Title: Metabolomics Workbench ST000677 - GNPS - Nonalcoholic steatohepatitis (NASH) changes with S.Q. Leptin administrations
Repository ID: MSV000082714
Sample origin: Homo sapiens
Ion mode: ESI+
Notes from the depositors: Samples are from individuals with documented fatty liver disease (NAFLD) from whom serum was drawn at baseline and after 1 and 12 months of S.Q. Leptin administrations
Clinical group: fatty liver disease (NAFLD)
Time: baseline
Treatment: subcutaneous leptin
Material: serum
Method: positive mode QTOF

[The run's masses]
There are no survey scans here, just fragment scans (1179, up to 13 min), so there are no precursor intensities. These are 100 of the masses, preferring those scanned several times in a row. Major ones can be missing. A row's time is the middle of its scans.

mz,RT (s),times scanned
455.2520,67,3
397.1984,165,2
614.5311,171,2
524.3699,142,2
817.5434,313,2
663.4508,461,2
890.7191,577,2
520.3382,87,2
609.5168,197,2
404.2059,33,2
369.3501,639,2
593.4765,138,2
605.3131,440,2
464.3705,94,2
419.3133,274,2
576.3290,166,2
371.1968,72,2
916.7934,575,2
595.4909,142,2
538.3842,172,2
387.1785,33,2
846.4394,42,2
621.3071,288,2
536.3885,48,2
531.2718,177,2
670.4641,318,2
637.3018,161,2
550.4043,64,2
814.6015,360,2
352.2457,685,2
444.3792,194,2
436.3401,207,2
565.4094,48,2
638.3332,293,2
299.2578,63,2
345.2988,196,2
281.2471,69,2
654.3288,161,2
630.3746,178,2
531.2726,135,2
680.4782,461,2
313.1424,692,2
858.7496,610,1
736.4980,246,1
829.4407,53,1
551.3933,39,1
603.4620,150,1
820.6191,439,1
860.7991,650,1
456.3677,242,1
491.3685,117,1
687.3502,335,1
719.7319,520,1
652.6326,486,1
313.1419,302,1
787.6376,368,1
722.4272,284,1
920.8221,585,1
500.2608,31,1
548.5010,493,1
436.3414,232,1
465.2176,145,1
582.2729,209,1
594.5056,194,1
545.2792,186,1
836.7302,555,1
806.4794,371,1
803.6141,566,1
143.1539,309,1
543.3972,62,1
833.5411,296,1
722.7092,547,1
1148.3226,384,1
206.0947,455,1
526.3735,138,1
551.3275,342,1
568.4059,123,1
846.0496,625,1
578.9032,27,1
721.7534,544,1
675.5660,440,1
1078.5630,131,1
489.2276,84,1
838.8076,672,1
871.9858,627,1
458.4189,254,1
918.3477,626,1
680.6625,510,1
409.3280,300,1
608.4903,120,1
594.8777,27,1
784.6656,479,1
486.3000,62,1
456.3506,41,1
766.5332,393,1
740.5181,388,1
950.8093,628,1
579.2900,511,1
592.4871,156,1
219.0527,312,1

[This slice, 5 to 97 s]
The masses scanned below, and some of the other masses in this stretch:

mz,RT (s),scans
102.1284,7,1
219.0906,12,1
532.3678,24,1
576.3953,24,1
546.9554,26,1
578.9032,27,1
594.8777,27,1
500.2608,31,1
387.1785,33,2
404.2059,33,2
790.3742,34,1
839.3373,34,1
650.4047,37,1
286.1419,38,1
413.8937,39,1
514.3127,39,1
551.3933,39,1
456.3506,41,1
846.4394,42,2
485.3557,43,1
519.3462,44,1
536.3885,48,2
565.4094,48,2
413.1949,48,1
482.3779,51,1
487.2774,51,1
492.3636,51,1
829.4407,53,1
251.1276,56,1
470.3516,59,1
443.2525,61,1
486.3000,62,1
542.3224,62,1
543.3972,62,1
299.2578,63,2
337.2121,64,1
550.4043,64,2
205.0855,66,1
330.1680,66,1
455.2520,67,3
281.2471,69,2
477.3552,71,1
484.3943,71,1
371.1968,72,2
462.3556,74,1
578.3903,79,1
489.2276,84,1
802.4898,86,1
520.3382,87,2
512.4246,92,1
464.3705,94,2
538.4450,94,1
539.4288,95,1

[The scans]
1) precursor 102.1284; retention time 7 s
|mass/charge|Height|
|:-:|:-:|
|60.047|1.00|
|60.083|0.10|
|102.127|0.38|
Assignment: Ion formula probably C6H16N+. Much of the strong signal is not assigned to this ion.

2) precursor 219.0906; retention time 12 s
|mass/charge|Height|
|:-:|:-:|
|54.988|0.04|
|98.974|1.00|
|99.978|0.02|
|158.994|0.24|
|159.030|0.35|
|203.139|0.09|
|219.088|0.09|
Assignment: Likely metal adduct ion.

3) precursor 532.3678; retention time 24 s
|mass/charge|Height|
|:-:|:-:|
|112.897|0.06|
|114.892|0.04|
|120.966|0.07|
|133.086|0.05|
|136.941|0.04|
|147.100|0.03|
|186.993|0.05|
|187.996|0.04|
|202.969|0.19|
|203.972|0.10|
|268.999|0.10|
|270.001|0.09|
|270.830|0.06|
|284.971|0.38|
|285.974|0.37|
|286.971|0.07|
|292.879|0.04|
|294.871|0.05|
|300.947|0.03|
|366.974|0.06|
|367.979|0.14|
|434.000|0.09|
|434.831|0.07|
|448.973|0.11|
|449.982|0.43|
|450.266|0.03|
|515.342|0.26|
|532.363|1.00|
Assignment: Mass differences fit NH3 to 515.342.

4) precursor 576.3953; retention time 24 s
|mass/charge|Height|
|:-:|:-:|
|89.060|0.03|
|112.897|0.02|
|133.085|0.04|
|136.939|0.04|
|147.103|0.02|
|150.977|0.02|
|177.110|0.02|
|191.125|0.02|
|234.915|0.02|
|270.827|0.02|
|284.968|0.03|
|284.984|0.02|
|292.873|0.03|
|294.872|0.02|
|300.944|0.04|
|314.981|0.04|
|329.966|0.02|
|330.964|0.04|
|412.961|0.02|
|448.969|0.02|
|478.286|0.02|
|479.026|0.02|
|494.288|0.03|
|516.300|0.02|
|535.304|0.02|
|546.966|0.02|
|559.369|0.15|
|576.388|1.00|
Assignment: Mass differences fit NH3 to 559.369. Low-mass fragments fit 89.060 C4H9O2+. Possible markers: 89.060 (polyethylene glycol unit).

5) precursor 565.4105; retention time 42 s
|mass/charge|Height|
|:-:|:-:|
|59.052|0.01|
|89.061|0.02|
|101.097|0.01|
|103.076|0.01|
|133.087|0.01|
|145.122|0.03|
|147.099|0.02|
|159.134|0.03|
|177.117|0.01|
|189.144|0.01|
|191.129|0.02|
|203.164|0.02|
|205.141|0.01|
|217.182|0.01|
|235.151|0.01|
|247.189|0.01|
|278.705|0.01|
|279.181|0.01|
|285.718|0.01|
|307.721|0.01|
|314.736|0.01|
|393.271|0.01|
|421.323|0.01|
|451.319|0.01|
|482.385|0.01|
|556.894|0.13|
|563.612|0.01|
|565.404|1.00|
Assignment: Low-mass fragments fit 103.076 C5H11O2+, 101.097 C6H13O+.

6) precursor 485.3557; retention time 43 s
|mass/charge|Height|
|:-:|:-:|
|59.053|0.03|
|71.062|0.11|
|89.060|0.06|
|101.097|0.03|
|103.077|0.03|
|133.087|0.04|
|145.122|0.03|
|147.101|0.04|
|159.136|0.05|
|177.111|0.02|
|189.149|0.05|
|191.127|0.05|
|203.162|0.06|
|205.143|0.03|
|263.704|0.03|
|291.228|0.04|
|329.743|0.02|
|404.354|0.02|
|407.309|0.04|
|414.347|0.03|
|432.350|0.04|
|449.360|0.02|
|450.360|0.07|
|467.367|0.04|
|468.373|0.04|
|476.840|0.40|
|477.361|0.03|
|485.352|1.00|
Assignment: Low-mass fragments fit 101.097 C6H13O+, 89.060 C4H9O2+.

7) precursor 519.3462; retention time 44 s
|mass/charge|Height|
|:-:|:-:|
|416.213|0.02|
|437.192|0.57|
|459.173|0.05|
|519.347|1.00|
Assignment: Ion formula probably C25H52NaO9+. Another ion of the same compound would help confirm this.

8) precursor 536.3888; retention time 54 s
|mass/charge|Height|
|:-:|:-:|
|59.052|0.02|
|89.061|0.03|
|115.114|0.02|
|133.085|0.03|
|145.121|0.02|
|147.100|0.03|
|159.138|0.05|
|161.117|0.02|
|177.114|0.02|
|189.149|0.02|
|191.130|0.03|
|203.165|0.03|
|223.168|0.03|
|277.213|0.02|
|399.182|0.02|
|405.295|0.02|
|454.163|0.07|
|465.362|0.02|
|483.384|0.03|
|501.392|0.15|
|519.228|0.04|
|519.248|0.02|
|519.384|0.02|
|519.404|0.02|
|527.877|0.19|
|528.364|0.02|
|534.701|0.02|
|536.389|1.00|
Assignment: Low-mass fragments fit 89.061 C4H9O2+.

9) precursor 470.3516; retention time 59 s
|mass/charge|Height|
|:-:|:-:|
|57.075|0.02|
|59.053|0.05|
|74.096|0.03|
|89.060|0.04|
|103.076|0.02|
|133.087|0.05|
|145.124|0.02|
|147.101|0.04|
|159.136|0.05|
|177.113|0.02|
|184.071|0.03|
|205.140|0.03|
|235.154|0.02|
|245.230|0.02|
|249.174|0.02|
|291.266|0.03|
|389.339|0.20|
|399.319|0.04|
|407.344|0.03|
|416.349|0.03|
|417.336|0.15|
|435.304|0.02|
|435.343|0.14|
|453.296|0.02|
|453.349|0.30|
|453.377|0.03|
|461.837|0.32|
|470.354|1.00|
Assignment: Low-mass fragments fit 103.076 C5H11O2+, 89.060 C4H9O2+, 74.096 C4H12N+.

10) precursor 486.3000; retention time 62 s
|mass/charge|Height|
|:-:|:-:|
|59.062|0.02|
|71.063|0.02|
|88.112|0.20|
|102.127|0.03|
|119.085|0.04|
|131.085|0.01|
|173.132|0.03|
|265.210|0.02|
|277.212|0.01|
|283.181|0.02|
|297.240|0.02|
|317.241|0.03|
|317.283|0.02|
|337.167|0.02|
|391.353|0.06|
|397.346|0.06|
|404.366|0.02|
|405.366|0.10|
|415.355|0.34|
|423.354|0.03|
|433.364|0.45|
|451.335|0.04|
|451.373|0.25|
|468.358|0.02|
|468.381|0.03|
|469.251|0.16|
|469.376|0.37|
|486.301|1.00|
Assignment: Low-mass fragments fit 102.127 C6H16N+, 88.112 C5H14N+.

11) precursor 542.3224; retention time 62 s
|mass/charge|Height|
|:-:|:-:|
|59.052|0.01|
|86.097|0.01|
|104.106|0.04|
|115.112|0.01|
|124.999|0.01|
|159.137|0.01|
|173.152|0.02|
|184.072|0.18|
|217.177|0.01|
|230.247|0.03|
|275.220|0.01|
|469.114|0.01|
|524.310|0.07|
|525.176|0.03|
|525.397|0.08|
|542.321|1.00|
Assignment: Level 3: LPC 20:5 | C28H48NO7P | [M+H]+. The chain is known only by its carbons and double bonds.
Annotated peaks: 104.106: C5H14NO+; 115.112: C7H15O+; 159.137: C9H19O2+; 184.072: C5H15NO4P+; 230.247: C14H32NO+; 524.310: C28H47NO6P+; 542.321: C28H49NO7P+ (precursor)

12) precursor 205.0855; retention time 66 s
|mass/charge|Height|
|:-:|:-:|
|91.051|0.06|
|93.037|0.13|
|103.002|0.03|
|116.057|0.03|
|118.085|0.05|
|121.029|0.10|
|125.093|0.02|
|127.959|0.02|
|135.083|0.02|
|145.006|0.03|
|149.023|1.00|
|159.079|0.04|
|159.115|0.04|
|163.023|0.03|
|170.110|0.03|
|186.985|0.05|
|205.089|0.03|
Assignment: Tentatively Monobutyl phthalate, CCCCOC(=O)c1ccccc1C(=O)O (C12H14O4, [M+H-H2O]+). This scan alone may not settle the call.
Annotated peaks: 121.029: C7H5O2+; 149.023: C8H5O3+
Candidates for C12H14O4 [M+H-H2O]+, with the chance of each: Monobutyl phthalate, CCCCOC(=O)c1ccccc1C(=O)O, p=0.53; something else, p=0.47

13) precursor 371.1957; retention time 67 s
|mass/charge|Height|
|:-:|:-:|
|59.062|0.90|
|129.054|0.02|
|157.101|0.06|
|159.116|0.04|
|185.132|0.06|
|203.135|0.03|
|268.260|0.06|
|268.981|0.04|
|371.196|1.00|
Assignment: Ion formula C21H27N2O4+; adduct and structure open. Another ion of the same compound would help confirm this.

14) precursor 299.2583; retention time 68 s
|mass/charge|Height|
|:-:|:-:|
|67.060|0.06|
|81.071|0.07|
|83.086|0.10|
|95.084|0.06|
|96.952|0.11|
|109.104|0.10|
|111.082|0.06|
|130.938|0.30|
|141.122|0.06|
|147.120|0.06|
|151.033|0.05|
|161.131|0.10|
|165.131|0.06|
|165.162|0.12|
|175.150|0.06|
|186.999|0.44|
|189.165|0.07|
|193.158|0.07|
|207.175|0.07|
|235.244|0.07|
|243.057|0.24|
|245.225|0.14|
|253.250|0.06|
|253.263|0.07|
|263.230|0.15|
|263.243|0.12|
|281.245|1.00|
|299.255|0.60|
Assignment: Ion formula C18H35O3+; adduct and structure open. This scan alone may not settle the call.

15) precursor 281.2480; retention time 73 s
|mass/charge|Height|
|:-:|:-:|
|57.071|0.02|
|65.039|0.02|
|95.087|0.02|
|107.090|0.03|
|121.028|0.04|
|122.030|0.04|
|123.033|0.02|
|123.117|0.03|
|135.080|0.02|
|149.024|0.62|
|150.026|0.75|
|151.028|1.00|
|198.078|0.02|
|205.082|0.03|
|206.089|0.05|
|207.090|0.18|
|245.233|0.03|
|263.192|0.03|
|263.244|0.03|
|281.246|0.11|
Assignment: Ion formula probably C18H33O2+. The call may need more than this one scan. Much of the strong signal is not assigned to this ion.

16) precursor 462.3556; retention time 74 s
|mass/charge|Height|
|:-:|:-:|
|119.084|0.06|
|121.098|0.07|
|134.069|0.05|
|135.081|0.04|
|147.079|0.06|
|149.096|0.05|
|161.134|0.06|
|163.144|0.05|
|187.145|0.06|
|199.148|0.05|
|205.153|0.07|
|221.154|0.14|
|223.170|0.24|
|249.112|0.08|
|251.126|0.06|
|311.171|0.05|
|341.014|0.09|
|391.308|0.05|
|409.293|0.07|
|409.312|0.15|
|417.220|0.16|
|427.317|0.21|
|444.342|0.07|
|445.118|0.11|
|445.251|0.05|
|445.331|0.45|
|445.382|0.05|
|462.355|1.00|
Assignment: Ion formula C28H48NO4+; adduct and structure open.
Annotated peaks: 119.084: C9H11+; 135.081: C9H11O+; 149.096: C10H13O+; 199.148: C15H19+; 221.154: C14H21O2+; 223.170: C14H23O2+; 249.112: C14H17O4+; 251.126: C14H19O4+; 409.312: C28H41O2+; 427.317: C28H43O3+; 445.331: C28H45O4+; 462.355: C28H48NO4+ (precursor)

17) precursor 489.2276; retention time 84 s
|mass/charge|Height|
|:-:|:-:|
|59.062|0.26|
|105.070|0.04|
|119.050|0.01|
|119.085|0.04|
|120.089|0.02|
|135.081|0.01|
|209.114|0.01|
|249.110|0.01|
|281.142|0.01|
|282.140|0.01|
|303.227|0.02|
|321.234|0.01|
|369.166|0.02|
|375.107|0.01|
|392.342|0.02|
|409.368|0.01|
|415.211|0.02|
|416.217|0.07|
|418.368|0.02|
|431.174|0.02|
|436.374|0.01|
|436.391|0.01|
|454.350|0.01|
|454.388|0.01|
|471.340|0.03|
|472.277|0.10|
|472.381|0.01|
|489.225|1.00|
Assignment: Low-mass fragments fit 119.085 C9H11+, 105.070 C8H9+.

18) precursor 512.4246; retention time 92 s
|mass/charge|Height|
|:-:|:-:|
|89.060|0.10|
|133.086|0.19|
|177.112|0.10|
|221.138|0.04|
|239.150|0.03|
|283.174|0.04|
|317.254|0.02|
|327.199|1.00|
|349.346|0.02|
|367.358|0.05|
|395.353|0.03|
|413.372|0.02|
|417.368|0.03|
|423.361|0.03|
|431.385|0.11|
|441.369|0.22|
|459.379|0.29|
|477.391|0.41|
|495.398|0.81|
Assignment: Mass differences fit NH3 to 495.398, H2O + NH3 to 477.391. Low-mass fragments fit 89.060 C4H9O2+.

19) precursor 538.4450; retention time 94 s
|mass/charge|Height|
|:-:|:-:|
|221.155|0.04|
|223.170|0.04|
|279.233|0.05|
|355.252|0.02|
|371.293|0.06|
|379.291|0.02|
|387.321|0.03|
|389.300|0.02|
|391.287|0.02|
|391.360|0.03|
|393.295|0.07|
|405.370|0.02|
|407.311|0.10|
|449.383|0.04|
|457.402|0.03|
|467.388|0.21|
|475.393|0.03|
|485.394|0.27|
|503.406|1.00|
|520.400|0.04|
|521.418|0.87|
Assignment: Likely formula C32H56O5 ([M+NH4]+, ion C32H60NO5+).
Annotated peaks: 221.155: C14H21O2+; 279.233: C18H31O2+; 467.388: C32H51O2+; 503.406: C32H55O4+; 521.418: C32H57O5+

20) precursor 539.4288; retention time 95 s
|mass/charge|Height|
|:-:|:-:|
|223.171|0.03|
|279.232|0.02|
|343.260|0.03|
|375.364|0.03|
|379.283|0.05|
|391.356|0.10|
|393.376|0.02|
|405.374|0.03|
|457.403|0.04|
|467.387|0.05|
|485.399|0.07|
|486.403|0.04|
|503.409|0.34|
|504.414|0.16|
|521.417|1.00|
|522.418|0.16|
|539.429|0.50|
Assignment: Ion formula probably C32H59O6+.
Annotated peaks: 379.283: C23H39O4+; 391.356: C26H47O2+; 457.403: C31H53O2+; 467.387: C32H51O2+; 485.399: C32H53O3+; 503.409: C32H55O4+; 521.417: C32H57O5+; 539.429: C32H59O6+ (precursor)

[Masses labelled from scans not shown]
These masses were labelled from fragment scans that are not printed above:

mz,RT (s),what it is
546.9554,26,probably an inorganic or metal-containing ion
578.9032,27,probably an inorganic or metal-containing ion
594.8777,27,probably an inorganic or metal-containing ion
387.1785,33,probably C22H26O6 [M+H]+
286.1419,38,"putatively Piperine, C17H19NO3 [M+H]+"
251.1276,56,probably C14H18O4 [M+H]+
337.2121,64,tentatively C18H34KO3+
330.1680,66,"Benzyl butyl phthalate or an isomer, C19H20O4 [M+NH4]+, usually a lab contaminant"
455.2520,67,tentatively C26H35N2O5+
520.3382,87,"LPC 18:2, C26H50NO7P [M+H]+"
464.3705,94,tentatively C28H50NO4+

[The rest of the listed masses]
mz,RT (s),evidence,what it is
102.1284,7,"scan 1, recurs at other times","tentatively C6H16N+ (the spectrum may be mixed) (perhaps background, or a peak's tail)"
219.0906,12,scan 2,probably a metal adduct ion
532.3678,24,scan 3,unlabelled
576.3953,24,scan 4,unlabelled
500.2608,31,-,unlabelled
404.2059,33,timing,probably [M+NH4]+ of the molecule that gives 387.1785 (C22H26O6)
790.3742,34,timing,probably [2M+NH4]+ of the molecule that gives 387.1785 (C22H26O6)
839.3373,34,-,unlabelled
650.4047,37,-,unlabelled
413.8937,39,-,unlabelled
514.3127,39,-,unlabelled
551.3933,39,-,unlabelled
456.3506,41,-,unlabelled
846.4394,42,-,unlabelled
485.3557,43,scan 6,unlabelled
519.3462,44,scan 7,tentatively C25H52NaO9+
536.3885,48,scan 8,unlabelled
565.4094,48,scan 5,unlabelled
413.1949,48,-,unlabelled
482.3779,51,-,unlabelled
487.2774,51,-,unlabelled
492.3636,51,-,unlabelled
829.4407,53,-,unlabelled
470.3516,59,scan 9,unlabelled
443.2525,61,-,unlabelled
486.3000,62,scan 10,unlabelled
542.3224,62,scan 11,"LPC 20:5, C28H48NO7P [M+H]+"
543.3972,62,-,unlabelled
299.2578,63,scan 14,probably C18H35O3+
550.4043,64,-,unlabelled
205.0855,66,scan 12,"tentatively Monobutyl phthalate, C12H14O4 [M+H-H2O]+, usually a lab contaminant"
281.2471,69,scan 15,tentatively C18H33O2+ (the spectrum may be mixed)
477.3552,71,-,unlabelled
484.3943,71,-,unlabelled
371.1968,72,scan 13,probably C21H27N2O4+
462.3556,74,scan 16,C28H48NO4+
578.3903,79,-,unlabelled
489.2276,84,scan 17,unlabelled
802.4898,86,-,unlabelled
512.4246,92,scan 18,unlabelled
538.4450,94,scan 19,probably C32H56O5 [M+NH4]+
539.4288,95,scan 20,tentatively C32H59O6+

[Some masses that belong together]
- At 33 s, 3 masses probably come from one molecule, C22H26O6: 387.1785 [M+H]+, 404.2059 [M+NH4]+ and 790.3742 [2M+NH4]+.